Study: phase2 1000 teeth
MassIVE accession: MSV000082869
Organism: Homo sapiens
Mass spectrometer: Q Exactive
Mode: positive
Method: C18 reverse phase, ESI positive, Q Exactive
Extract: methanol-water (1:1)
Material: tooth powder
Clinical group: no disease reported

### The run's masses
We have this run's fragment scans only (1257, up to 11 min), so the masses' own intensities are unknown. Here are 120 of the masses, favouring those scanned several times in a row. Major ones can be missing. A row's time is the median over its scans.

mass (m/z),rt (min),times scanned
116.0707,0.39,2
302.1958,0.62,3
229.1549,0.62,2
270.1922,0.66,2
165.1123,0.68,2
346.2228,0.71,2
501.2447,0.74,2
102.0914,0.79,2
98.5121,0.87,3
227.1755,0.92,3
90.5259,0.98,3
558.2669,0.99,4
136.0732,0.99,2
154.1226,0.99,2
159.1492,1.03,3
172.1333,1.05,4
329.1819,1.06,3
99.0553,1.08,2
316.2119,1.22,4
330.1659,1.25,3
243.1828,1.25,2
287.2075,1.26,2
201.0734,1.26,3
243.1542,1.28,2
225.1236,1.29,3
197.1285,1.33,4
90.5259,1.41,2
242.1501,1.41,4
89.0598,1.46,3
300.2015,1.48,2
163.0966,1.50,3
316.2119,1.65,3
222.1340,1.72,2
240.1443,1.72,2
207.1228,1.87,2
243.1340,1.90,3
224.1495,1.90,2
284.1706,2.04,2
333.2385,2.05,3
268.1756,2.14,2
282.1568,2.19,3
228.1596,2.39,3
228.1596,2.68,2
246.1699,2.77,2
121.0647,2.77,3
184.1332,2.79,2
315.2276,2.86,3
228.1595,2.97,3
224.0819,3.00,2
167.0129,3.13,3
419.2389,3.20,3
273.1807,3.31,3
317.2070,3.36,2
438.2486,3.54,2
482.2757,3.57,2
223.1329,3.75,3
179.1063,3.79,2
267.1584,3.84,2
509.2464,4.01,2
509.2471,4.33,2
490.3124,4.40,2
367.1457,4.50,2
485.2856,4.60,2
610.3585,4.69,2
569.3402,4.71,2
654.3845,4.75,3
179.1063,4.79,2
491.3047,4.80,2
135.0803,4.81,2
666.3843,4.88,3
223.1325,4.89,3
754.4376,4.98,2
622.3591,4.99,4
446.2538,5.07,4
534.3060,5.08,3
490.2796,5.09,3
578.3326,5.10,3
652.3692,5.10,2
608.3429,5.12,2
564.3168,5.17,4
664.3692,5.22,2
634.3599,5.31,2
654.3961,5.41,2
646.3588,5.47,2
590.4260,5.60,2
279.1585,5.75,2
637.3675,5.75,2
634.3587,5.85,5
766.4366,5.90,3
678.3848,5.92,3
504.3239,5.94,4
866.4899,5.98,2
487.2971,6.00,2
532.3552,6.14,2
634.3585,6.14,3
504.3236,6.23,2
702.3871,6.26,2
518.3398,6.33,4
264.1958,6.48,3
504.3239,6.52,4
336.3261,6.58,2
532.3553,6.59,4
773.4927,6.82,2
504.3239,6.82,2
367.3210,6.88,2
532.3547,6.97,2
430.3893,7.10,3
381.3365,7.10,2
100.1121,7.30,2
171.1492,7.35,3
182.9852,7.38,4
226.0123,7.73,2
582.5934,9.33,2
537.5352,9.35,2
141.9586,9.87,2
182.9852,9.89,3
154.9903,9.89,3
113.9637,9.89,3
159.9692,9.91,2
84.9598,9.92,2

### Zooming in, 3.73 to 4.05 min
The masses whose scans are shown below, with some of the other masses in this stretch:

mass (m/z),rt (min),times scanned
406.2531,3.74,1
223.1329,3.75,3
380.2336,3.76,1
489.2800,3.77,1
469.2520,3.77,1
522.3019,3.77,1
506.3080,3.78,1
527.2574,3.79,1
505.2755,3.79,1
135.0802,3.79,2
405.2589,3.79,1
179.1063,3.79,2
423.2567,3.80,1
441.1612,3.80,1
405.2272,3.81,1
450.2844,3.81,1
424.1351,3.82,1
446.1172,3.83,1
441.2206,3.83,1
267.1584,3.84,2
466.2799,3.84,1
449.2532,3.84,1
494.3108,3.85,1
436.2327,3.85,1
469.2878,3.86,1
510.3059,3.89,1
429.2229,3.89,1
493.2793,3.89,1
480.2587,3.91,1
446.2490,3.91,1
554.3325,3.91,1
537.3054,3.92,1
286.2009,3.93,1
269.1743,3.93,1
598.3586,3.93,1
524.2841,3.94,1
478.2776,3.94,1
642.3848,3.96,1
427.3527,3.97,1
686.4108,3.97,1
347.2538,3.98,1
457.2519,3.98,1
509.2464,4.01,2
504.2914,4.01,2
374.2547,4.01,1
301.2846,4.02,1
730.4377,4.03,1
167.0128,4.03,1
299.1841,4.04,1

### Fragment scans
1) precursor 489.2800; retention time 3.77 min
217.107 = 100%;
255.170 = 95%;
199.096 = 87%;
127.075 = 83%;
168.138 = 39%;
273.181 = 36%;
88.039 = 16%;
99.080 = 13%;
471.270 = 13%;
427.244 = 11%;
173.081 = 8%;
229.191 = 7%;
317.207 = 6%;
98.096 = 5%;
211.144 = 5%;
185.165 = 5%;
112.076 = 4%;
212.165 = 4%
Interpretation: C23H41N2O9+; most likely C23H40N2O9 as [M+H]+. No structure assigned.
Peak formulas, by exact mass: 88.039: C3H6NO2+; 98.096: C6H12N+; 99.080: C6H11O+; 112.076: C6H10NO+; 127.075: C7H11O2+; 168.138: C10H18NO+; 173.081: C8H13O4+; 185.165: C10H21N2O+; 199.096: C10H15O4+; 211.144: C11H19N2O2+; 217.107: C10H17O5+; 229.191: C12H25N2O2+; 255.170: C13H23N2O3+; 273.181: C13H25N2O4+; 317.207: C15H29N2O5+; 427.244: C21H35N2O7+ loss of C2H6O2; 471.270: C23H39N2O8+ loss of H2O

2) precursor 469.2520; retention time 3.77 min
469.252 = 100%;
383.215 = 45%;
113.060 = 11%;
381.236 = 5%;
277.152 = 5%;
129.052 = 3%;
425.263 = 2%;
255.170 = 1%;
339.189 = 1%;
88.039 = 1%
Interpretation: C21H38N2NaO8+; most likely C21H38N2O8 as [M+Na]+. No structure assigned. Likely class: Carboxylic acids and derivatives.
Peak formulas, by exact mass: 113.060: C6H9O2+; 129.052: C4H10NaO3+; 277.152: C13H22N2NaO3+; 381.236: C18H34N2NaO5+ loss of C3H4O3; 383.215: C17H32N2NaO6+ loss of C4H6O2; 425.263: C20H38N2NaO6+ loss of CO2; 469.252: C21H38N2NaO8+ precursor

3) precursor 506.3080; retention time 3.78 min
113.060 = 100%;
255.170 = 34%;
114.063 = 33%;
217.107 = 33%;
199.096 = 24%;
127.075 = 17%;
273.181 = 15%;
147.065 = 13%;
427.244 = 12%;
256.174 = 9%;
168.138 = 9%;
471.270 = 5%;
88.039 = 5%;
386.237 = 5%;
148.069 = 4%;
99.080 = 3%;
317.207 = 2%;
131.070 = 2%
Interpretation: Comes out with scan 1, and the two masses fit one molecule, C23H40N2O9, as [M+H]+ there and [M+NH4]+ here. That would make the ion C23H44N3O9+.
Peak formulas, by exact mass: 88.039: C3H6NO2+; 113.060: C6H9O2+; 127.075: C7H11O2+; 147.065: C6H11O4+; 168.138: C10H18NO+; 199.096: C10H15O4+; 217.107: C10H17O5+; 255.170: C13H23N2O3+; 273.181: C13H25N2O4+; 386.237: C16H36NO9+; 427.244: C21H35N2O7+; 471.270: C23H39N2O8+ loss of H2O + NH3

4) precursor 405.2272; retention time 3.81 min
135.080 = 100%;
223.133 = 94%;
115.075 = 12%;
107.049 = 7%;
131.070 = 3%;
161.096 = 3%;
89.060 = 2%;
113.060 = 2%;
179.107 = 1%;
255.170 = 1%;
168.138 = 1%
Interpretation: The ion is C23H33O6+. Likely class: Benzene and substituted derivatives.
Peak formulas, by exact mass: 107.049: C7H7O+; 115.075: C6H11O2+; 135.080: C9H11O+; 223.133: C13H19O3+

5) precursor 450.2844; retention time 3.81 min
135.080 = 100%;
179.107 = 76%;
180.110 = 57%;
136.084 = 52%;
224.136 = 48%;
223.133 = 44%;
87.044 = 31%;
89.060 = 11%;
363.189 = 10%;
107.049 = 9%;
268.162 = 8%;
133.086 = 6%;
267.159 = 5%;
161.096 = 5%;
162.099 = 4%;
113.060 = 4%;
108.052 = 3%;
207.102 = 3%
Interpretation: C25H40NO6+; most likely C25H36O6 as [M+NH4]+. No structure assigned.
Peak formulas, by exact mass: 87.044: C4H7O2+; 107.049: C7H7O+; 135.080: C9H11O+; 161.096: C11H13O+; 179.107: C11H15O2+; 223.133: C13H19O3+; 267.159: C15H23O4+

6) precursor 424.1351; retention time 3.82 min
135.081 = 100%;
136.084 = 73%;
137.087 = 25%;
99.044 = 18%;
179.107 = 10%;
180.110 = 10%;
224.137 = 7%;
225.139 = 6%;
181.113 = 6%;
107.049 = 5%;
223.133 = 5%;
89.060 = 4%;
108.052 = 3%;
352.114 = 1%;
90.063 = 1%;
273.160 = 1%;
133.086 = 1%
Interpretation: Candidate ion formulas, none certain: C18H22N3O9+ 0.79. If right, neutral C18H21N3O9, [M+H]+. Under C18H22N3O9+: assigned ions: 225.139 C15H17N2+, 223.133 C13H19O3+, 179.107 C11H15O2+, 135.081 C9H11O+, 107.049 C7H7O+, 99.044 C5H7O2+. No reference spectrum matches.

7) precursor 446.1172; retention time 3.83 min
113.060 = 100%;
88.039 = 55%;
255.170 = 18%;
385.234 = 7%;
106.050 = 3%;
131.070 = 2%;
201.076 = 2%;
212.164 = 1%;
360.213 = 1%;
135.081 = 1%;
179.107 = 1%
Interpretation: Fragments with one fitting formula: 113.060 C6H9O2+, 88.039 C3H6NO2+. Formula: undetermined. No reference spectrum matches.

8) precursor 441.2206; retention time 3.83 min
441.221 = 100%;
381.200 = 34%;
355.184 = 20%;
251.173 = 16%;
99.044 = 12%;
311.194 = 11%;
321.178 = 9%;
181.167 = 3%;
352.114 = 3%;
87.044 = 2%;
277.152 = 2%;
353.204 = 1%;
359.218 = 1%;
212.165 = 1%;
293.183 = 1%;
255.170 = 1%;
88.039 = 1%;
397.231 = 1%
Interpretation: Tentative composition C19H34N2NaO8+.
Peak formulas, by exact mass: 87.044: C4H7O2+; 99.044: C5H7O2+; 181.167: C9H22N2Na+; 251.173: C12H24N2NaO2+; 277.152: C13H22N2NaO3+; 311.194: C14H28N2NaO4+; 321.178: C15H26N2NaO4+; 353.204: C16H30N2NaO5+ loss of C3H4O3; 355.184: C15H28N2NaO6+ loss of C4H6O2; 381.200: C17H30N2NaO6+ loss of C2H4O2; 441.221: C19H34N2NaO8+ precursor

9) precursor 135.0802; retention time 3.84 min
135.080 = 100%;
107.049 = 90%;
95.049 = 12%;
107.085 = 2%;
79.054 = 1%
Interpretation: The ion is C9H11O+. Likely class: Phenol ethers.
Peak formulas, by exact mass: 95.049: C6H7O+ loss of C3H4; 107.049: C7H7O+ loss of C2H4; 135.080: C9H11O+ precursor

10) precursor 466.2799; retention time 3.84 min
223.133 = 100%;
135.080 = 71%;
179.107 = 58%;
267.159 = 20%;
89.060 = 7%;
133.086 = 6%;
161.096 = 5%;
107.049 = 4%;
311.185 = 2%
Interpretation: C25H40NO7+; most likely C25H36O7 as [M+NH4]+. No structure assigned. Likely class: Benzene and substituted derivatives.
Peak formulas, by exact mass: 135.080: C9H11O+; 161.096: C11H13O+; 179.107: C11H15O2+; 223.133: C13H19O3+; 267.159: C15H23O4+
Possible structures for C25H36O7 [M+NH4]+ (probability): 0.21 CC(C)(c1ccc(OCCOCCO)cc1)c1ccc(OCCOCCOCCO)cc1 (in silico); 0.79 other

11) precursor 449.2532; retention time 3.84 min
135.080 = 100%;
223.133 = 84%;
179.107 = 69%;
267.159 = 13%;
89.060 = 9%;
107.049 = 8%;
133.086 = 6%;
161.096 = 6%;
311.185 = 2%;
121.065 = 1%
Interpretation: Comes out with scan 10, and together they fit one molecule, C25H36O7, as [M+NH4]+ there and [M+H]+ here. That would make the ion C25H37O7+.
Peak formulas, by exact mass: 107.049: C7H7O+; 135.080: C9H11O+; 161.096: C11H13O+; 179.107: C11H15O2+; 223.133: C13H19O3+; 267.159: C15H23O4+
Possible structures for C25H36O7 [M+H]+ (probability): 0.14 CC(C)(c1ccc(OCCOCCO)cc1)c1ccc(OCCOCCOCCO)cc1 (in silico); 0.07 CC(C)(c1ccc(OCCOCCO)cc1)c1ccc(OCCOCCO)c(CCO)c1; 0.05 CC(C)(c1ccc(OCCO)cc1)c1ccc(OCCOCCOCCOCCO)cc1 (in silico); 0.74 other

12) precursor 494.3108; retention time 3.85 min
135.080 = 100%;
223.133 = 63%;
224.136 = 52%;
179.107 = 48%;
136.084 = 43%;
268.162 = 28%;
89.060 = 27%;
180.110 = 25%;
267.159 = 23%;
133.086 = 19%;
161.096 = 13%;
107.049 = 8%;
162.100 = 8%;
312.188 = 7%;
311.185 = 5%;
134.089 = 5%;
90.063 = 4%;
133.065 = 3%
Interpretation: C27H44NO7+; most likely C27H40O7 as [M+NH4]+. No structure assigned.
Peak formulas, by exact mass: 107.049: C7H7O+; 135.080: C9H11O+; 161.096: C11H13O+; 179.107: C11H15O2+; 223.133: C13H19O3+; 267.159: C15H23O4+; 311.185: C17H27O5+

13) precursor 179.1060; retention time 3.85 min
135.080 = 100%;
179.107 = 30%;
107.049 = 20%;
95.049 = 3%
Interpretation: The ion is C11H15O2+.
Peak formulas, by exact mass: 107.049: C7H7O+ loss of C4H8O; 135.080: C9H11O+ loss of C2H4O; 179.107: C11H15O2+ precursor
Possible structures for C11H14O2 [M+H]+ (probability): 0.21 3-(4-hydroxyphenyl)-3-methylbutanal, CC(C)(CC=O)c1ccc(O)cc1; 0.03 2,4,4-trimethyl-1,3-benzodioxine, CC1Oc2ccccc2C(C)(C)O1; 0.76 other

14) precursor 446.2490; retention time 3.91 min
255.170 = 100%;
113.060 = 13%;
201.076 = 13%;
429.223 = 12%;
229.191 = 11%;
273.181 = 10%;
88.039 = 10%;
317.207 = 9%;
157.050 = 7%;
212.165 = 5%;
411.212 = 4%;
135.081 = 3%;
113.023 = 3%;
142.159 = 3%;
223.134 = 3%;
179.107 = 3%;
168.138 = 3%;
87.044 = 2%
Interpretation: The ion is C20H36N3O8+.
Peak formulas, by exact mass: 88.039: C3H6NO2+; 113.060: C6H9O2+; 157.050: C7H9O4+; 201.076: C9H13O5+; 212.165: C12H22NO2+; 229.191: C12H25N2O2+; 255.170: C13H23N2O3+; 273.181: C13H25N2O4+; 317.207: C15H29N2O5+; 411.212: C20H31N2O7+ loss of H2O + NH3; 429.223: C20H33N2O8+ loss of NH3

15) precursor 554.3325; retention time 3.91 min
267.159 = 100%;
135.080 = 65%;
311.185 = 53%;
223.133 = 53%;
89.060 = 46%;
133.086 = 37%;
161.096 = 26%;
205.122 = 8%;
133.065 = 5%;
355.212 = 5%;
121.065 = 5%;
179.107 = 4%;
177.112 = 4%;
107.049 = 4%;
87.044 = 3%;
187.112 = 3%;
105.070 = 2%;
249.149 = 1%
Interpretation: C29H48NO9+; most likely C29H44O9 as [M+NH4]+. No structure assigned. Likely class: Benzene and substituted derivatives.
Peak formulas, by exact mass: 89.060: C4H9O2+; 121.065: C8H9O+; 133.065: C9H9O+; 133.086: C6H13O3+; 135.080: C9H11O+; 161.096: C11H13O+; 177.112: C8H17O4+; 179.107: C11H15O2+; 205.122: C13H17O2+; 223.133: C13H19O3+; 267.159: C15H23O4+; 311.185: C17H27O5+; 355.212: C19H31O6+
Possible structures for C29H44O9 [M+NH4]+ (probability): 0.16 CC(C)(c1ccc(OCCOCCOCCO)cc1)c1ccc(OCCOCCOCCOCCO)cc1 (in silico); 0.06 CC(C)(c1ccc(OCCOCCOCCO)cc1)c1ccc(OCCOCCOCCO)c(CCO)c1; 0.78 other

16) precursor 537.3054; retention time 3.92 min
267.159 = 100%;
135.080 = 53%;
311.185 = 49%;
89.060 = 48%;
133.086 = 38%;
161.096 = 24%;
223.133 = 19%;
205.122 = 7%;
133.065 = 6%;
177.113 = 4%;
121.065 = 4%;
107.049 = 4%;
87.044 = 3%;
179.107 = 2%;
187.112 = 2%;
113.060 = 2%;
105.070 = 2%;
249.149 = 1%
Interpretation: Comes out with scan 15, and together they fit one molecule, C29H44O9, as [M+NH4]+ there and [M+H]+ here. The ion is then C29H45O9+.
Peak formulas, by exact mass: 89.060: C4H9O2+; 133.065: C9H9O+; 133.086: C6H13O3+; 135.080: C9H11O+; 161.096: C11H13O+; 177.113: C8H17O4+; 205.122: C13H17O2+; 223.133: C13H19O3+; 267.159: C15H23O4+; 311.185: C17H27O5+
Possible structures for C29H44O9 [M+H]+ (probability): 0.19 CC(C)(c1ccc(OCCOCCOCCO)cc1)c1ccc(OCCOCCOCCOCCO)cc1 (in silico); 0.07 CC(C)(c1ccc(OCCOCCOCCO)cc1)c1ccc(OCCOCCOCCO)c(CCO)c1; 0.74 other

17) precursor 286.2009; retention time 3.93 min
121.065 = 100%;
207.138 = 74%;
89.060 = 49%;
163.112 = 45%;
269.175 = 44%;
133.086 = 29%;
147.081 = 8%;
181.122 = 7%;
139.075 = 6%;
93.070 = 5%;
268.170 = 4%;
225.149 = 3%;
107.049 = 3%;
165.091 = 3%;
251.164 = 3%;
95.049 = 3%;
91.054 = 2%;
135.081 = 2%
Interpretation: C15H28NO4+; most likely C15H24O4 as [M+NH4]+. No structure assigned.
Peak formulas, by exact mass: 93.070: C7H9+; 121.065: C8H9O+; 139.075: C8H11O2+; 147.081: C10H11O+; 181.122: C11H17O2+; 207.138: C13H19O2+; 269.175: C15H25O4+ loss of NH3

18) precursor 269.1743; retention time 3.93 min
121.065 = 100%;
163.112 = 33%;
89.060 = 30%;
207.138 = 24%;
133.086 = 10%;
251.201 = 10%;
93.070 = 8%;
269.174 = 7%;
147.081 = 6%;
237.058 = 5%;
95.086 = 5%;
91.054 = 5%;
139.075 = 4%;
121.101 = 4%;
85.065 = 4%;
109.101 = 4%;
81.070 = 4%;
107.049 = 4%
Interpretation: Comes out with scan 17, and the two masses fit one molecule, C15H24O4, as [M+NH4]+ there and [M+H]+ here. That would make the ion C15H25O4+.
Peak formulas, by exact mass: 121.065: C8H9O+; 121.101: C9H13+; 139.075: C8H11O2+; 163.112: C11H15O+; 207.138: C13H19O2+ loss of C2H6O2; 269.174: C15H25O4+ precursor

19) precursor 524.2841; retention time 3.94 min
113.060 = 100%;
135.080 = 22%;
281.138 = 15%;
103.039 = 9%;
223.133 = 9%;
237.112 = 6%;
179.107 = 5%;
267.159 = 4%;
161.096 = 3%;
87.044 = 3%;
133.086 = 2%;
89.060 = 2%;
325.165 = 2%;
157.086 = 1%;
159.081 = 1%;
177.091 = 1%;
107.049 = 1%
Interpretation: Tentative composition C27H42NO9+. This ion alone may not settle the call.
Peak formulas, by exact mass: 103.039: C4H7O3+; 113.060: C6H9O2+; 135.080: C9H11O+; 179.107: C11H15O2+; 223.133: C13H19O3+; 237.112: C13H17O4+; 267.159: C15H23O4+; 281.138: C15H21O5+

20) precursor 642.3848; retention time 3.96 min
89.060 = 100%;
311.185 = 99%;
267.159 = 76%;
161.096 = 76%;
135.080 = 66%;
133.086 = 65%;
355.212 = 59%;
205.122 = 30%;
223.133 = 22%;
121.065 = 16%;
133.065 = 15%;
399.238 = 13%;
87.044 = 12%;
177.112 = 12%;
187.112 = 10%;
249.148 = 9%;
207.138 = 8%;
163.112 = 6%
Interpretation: C33H56NO11+; most likely C33H52O11 as [M+NH4]+. No structure assigned.
Peak formulas, by exact mass: 87.044: C4H7O2+; 89.060: C4H9O2+; 121.065: C8H9O+; 133.065: C9H9O+; 133.086: C6H13O3+; 135.080: C9H11O+; 161.096: C11H13O+; 163.112: C11H15O+; 177.112: C8H17O4+; 187.112: C13H15O+; 205.122: C13H17O2+; 207.138: C13H19O2+; 223.133: C13H19O3+; 249.148: C15H21O3+; 267.159: C15H23O4+; 311.185: C17H27O5+; 355.212: C19H31O6+; 399.238: C21H35O7+
Possible structures for C33H52O11 [M+NH4]+ (probability): 0.19 CC(C)(c1ccc(OCCOCCOCCOCCO)cc1)c1ccc(OCCOCCOCCOCCOCCO)cc1 (in silico); 0.81 other

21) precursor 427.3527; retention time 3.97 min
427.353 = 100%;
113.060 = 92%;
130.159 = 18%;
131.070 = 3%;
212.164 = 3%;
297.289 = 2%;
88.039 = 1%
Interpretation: Tentative composition C24H47N2O4+.
Peak formulas, by exact mass: 113.060: C6H9O2+; 130.159: C8H20N+; 427.353: C24H47N2O4+ precursor

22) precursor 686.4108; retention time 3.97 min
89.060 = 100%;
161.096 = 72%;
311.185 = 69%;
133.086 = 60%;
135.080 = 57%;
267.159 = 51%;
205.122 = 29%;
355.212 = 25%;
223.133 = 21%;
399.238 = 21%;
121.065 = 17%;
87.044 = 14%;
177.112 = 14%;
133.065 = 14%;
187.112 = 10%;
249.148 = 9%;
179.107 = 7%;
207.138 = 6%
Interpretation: C35H60NO12+; most likely C35H56O12 as [M+NH4]+. No structure assigned.
Peak formulas, by exact mass: 87.044: C4H7O2+; 89.060: C4H9O2+; 121.065: C8H9O+; 133.065: C9H9O+; 133.086: C6H13O3+; 135.080: C9H11O+; 161.096: C11H13O+; 177.112: C8H17O4+; 179.107: C11H15O2+; 187.112: C13H15O+; 205.122: C13H17O2+; 207.138: C13H19O2+; 223.133: C13H19O3+; 249.148: C15H21O3+; 267.159: C15H23O4+; 311.185: C17H27O5+; 355.212: C19H31O6+; 399.238: C21H35O7+
Possible structures for C35H56O12 [M+NH4]+ (probability): 0.18 CC(C)(c1ccc(OCCOCCOCCOCCOCCO)cc1)c1ccc(OCCOCCOCCOCCOCCO)cc1; 0.07 CC(C)(c1ccc(OCCOCCOCCOCCO)cc1)c1ccc(OCCOCCOCCOCCOCCOCCO)cc1 (in silico); 0.75 other

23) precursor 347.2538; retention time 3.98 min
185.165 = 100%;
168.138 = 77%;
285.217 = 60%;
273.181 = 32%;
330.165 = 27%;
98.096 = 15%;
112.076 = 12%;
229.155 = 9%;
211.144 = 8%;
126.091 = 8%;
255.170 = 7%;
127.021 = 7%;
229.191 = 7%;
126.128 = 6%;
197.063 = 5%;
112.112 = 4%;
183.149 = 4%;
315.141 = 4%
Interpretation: C17H35N2O5+; most likely C17H34N2O5 as [M+H]+. No structure assigned. Likely class: Carboxylic acids and derivatives.
Peak formulas, by exact mass: 98.096: C6H12N+; 112.076: C6H10NO+; 112.112: C7H14N+; 126.091: C7H12NO+; 126.128: C8H16N+; 168.138: C10H18NO+; 185.165: C10H21N2O+; 229.155: C11H21N2O3+; 229.191: C12H25N2O2+; 273.181: C13H25N2O4+ loss of C4H10O; 285.217: C15H29N2O3+ loss of C2H6O2

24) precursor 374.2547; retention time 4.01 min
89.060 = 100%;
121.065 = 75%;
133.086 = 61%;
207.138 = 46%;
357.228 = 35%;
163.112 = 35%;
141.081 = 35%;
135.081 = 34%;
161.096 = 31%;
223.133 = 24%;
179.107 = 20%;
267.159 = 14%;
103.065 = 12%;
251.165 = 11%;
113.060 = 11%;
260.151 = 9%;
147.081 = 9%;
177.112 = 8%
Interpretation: Neutral losses: NH3 to 357.228. Fragments with one fitting formula: 163.112 C11H15O+, 135.081 C9H11O+, 133.086 C6H13O3+, 121.065 C8H9O+, 89.060 C4H9O2+. Often a marker: 133.086 (polyethylene glycol unit), 89.060 (polyethylene glycol unit); isomers are possible. Candidate ion formulas, none certain: C19H36NO6+ 0.29. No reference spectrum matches.

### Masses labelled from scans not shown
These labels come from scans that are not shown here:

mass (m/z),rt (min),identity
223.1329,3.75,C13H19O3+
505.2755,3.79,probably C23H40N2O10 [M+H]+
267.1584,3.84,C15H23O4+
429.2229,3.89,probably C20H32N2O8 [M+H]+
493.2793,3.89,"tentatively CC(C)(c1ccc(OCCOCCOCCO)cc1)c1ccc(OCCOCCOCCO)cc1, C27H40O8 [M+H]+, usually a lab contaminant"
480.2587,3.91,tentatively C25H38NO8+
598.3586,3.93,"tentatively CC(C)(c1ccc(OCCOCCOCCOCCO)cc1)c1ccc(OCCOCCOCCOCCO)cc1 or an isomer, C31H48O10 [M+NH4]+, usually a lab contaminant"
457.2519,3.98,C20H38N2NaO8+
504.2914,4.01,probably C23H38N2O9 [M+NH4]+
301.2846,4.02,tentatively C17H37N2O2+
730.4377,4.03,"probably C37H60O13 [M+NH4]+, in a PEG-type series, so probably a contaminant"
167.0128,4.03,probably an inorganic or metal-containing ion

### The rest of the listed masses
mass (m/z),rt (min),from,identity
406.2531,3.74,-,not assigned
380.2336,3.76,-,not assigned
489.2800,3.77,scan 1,probably C23H40N2O9 [M+H]+
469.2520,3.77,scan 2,probably C21H38N2O8 [M+Na]+
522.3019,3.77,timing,probably [M+NH4]+ of the molecule that gives 505.2755 (C23H40N2O10)
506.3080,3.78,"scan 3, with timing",probably [M+NH4]+ of the molecule that gives 489.2800 (C23H40N2O9)
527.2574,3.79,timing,probably [M+Na]+ of the molecule that gives 505.2755 (C23H40N2O10)
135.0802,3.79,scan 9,C9H11O+
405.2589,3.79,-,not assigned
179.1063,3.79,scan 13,C11H15O2+
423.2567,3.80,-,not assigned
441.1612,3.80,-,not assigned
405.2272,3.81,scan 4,C23H33O6+
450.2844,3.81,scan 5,probably C25H36O6 [M+NH4]+
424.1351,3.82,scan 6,not assigned
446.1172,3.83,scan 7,not assigned
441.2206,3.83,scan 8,tentatively C19H34N2NaO8+
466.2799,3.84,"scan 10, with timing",probably [M+NH4]+ of the molecule that gives 449.2532 (C25H36O7)
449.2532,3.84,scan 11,probably C25H36O7 [M+H]+
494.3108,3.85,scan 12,probably C27H40O7 [M+NH4]+
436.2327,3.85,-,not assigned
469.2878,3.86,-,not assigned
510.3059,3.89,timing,"probably [M+NH4]+ of the molecule that gives 493.2793 (C27H40O8), usually a lab contaminant"
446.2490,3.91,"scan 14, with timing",probably [M+NH4]+ of the molecule that gives 429.2229 (C20H32N2O8)
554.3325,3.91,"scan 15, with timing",probably [M+NH4]+ of the molecule that gives 537.3054 (C29H44O9)
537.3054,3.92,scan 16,probably C29H44O9 [M+H]+
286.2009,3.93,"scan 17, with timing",probably [M+NH4]+ of the molecule that gives 269.1743 (C15H24O4)
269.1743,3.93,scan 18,probably C15H24O4 [M+H]+
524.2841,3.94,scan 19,tentatively C27H42NO9+
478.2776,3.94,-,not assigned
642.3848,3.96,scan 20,"probably C33H52O11 [M+NH4]+, in a PEG-type series, so probably a contaminant"
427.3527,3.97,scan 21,tentatively C24H47N2O4+
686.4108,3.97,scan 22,"probably C35H56O12 [M+NH4]+, in a PEG-type series, so probably a contaminant"
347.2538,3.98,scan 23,probably C17H34N2O5 [M+H]+
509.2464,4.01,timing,probably [M+Na]+ of the molecule that gives 504.2914 (C23H38N2O9)
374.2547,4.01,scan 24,not assigned
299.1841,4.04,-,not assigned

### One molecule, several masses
- At 3.77 min, 2 masses probably come from one molecule, C23H40N2O9: 489.2800 [M+H]+ and 506.3080 [M+NH4]+.
- At 3.79 min, 3 masses probably come from one molecule, C23H40N2O10: 505.2755 [M+H]+, 527.2574 [M+Na]+ and 522.3019 [M+NH4]+.
- At 3.84 min, 2 masses probably come from one molecule, C25H36O7: 449.2532 [M+H]+ and 466.2799 [M+NH4]+.
- At 3.89 min, 2 masses probably come from one molecule, C20H32N2O8: 429.2229 [M+H]+ and 446.2490 [M+NH4]+.
- At 3.89 min, 2 masses probably come from one molecule, tentatively CC(C)(c1ccc(OCCOCCOCCO)cc1)c1ccc(OCCOCCOCCO)cc1 (C27H40O8), usually a lab contaminant: 493.2793 [M+H]+ and 510.3059 [M+NH4]+.
- At 3.92 min, 2 masses probably come from one molecule, C29H44O9: 537.3054 [M+H]+ and 554.3325 [M+NH4]+.
- At 3.93 min, 2 masses probably come from one molecule, C15H24O4: 269.1743 [M+H]+ and 286.2009 [M+NH4]+.
- At 4.01 min, 2 masses probably come from one molecule, C23H38N2O9: 504.2914 [M+NH4]+ and 509.2464 [M+Na]+.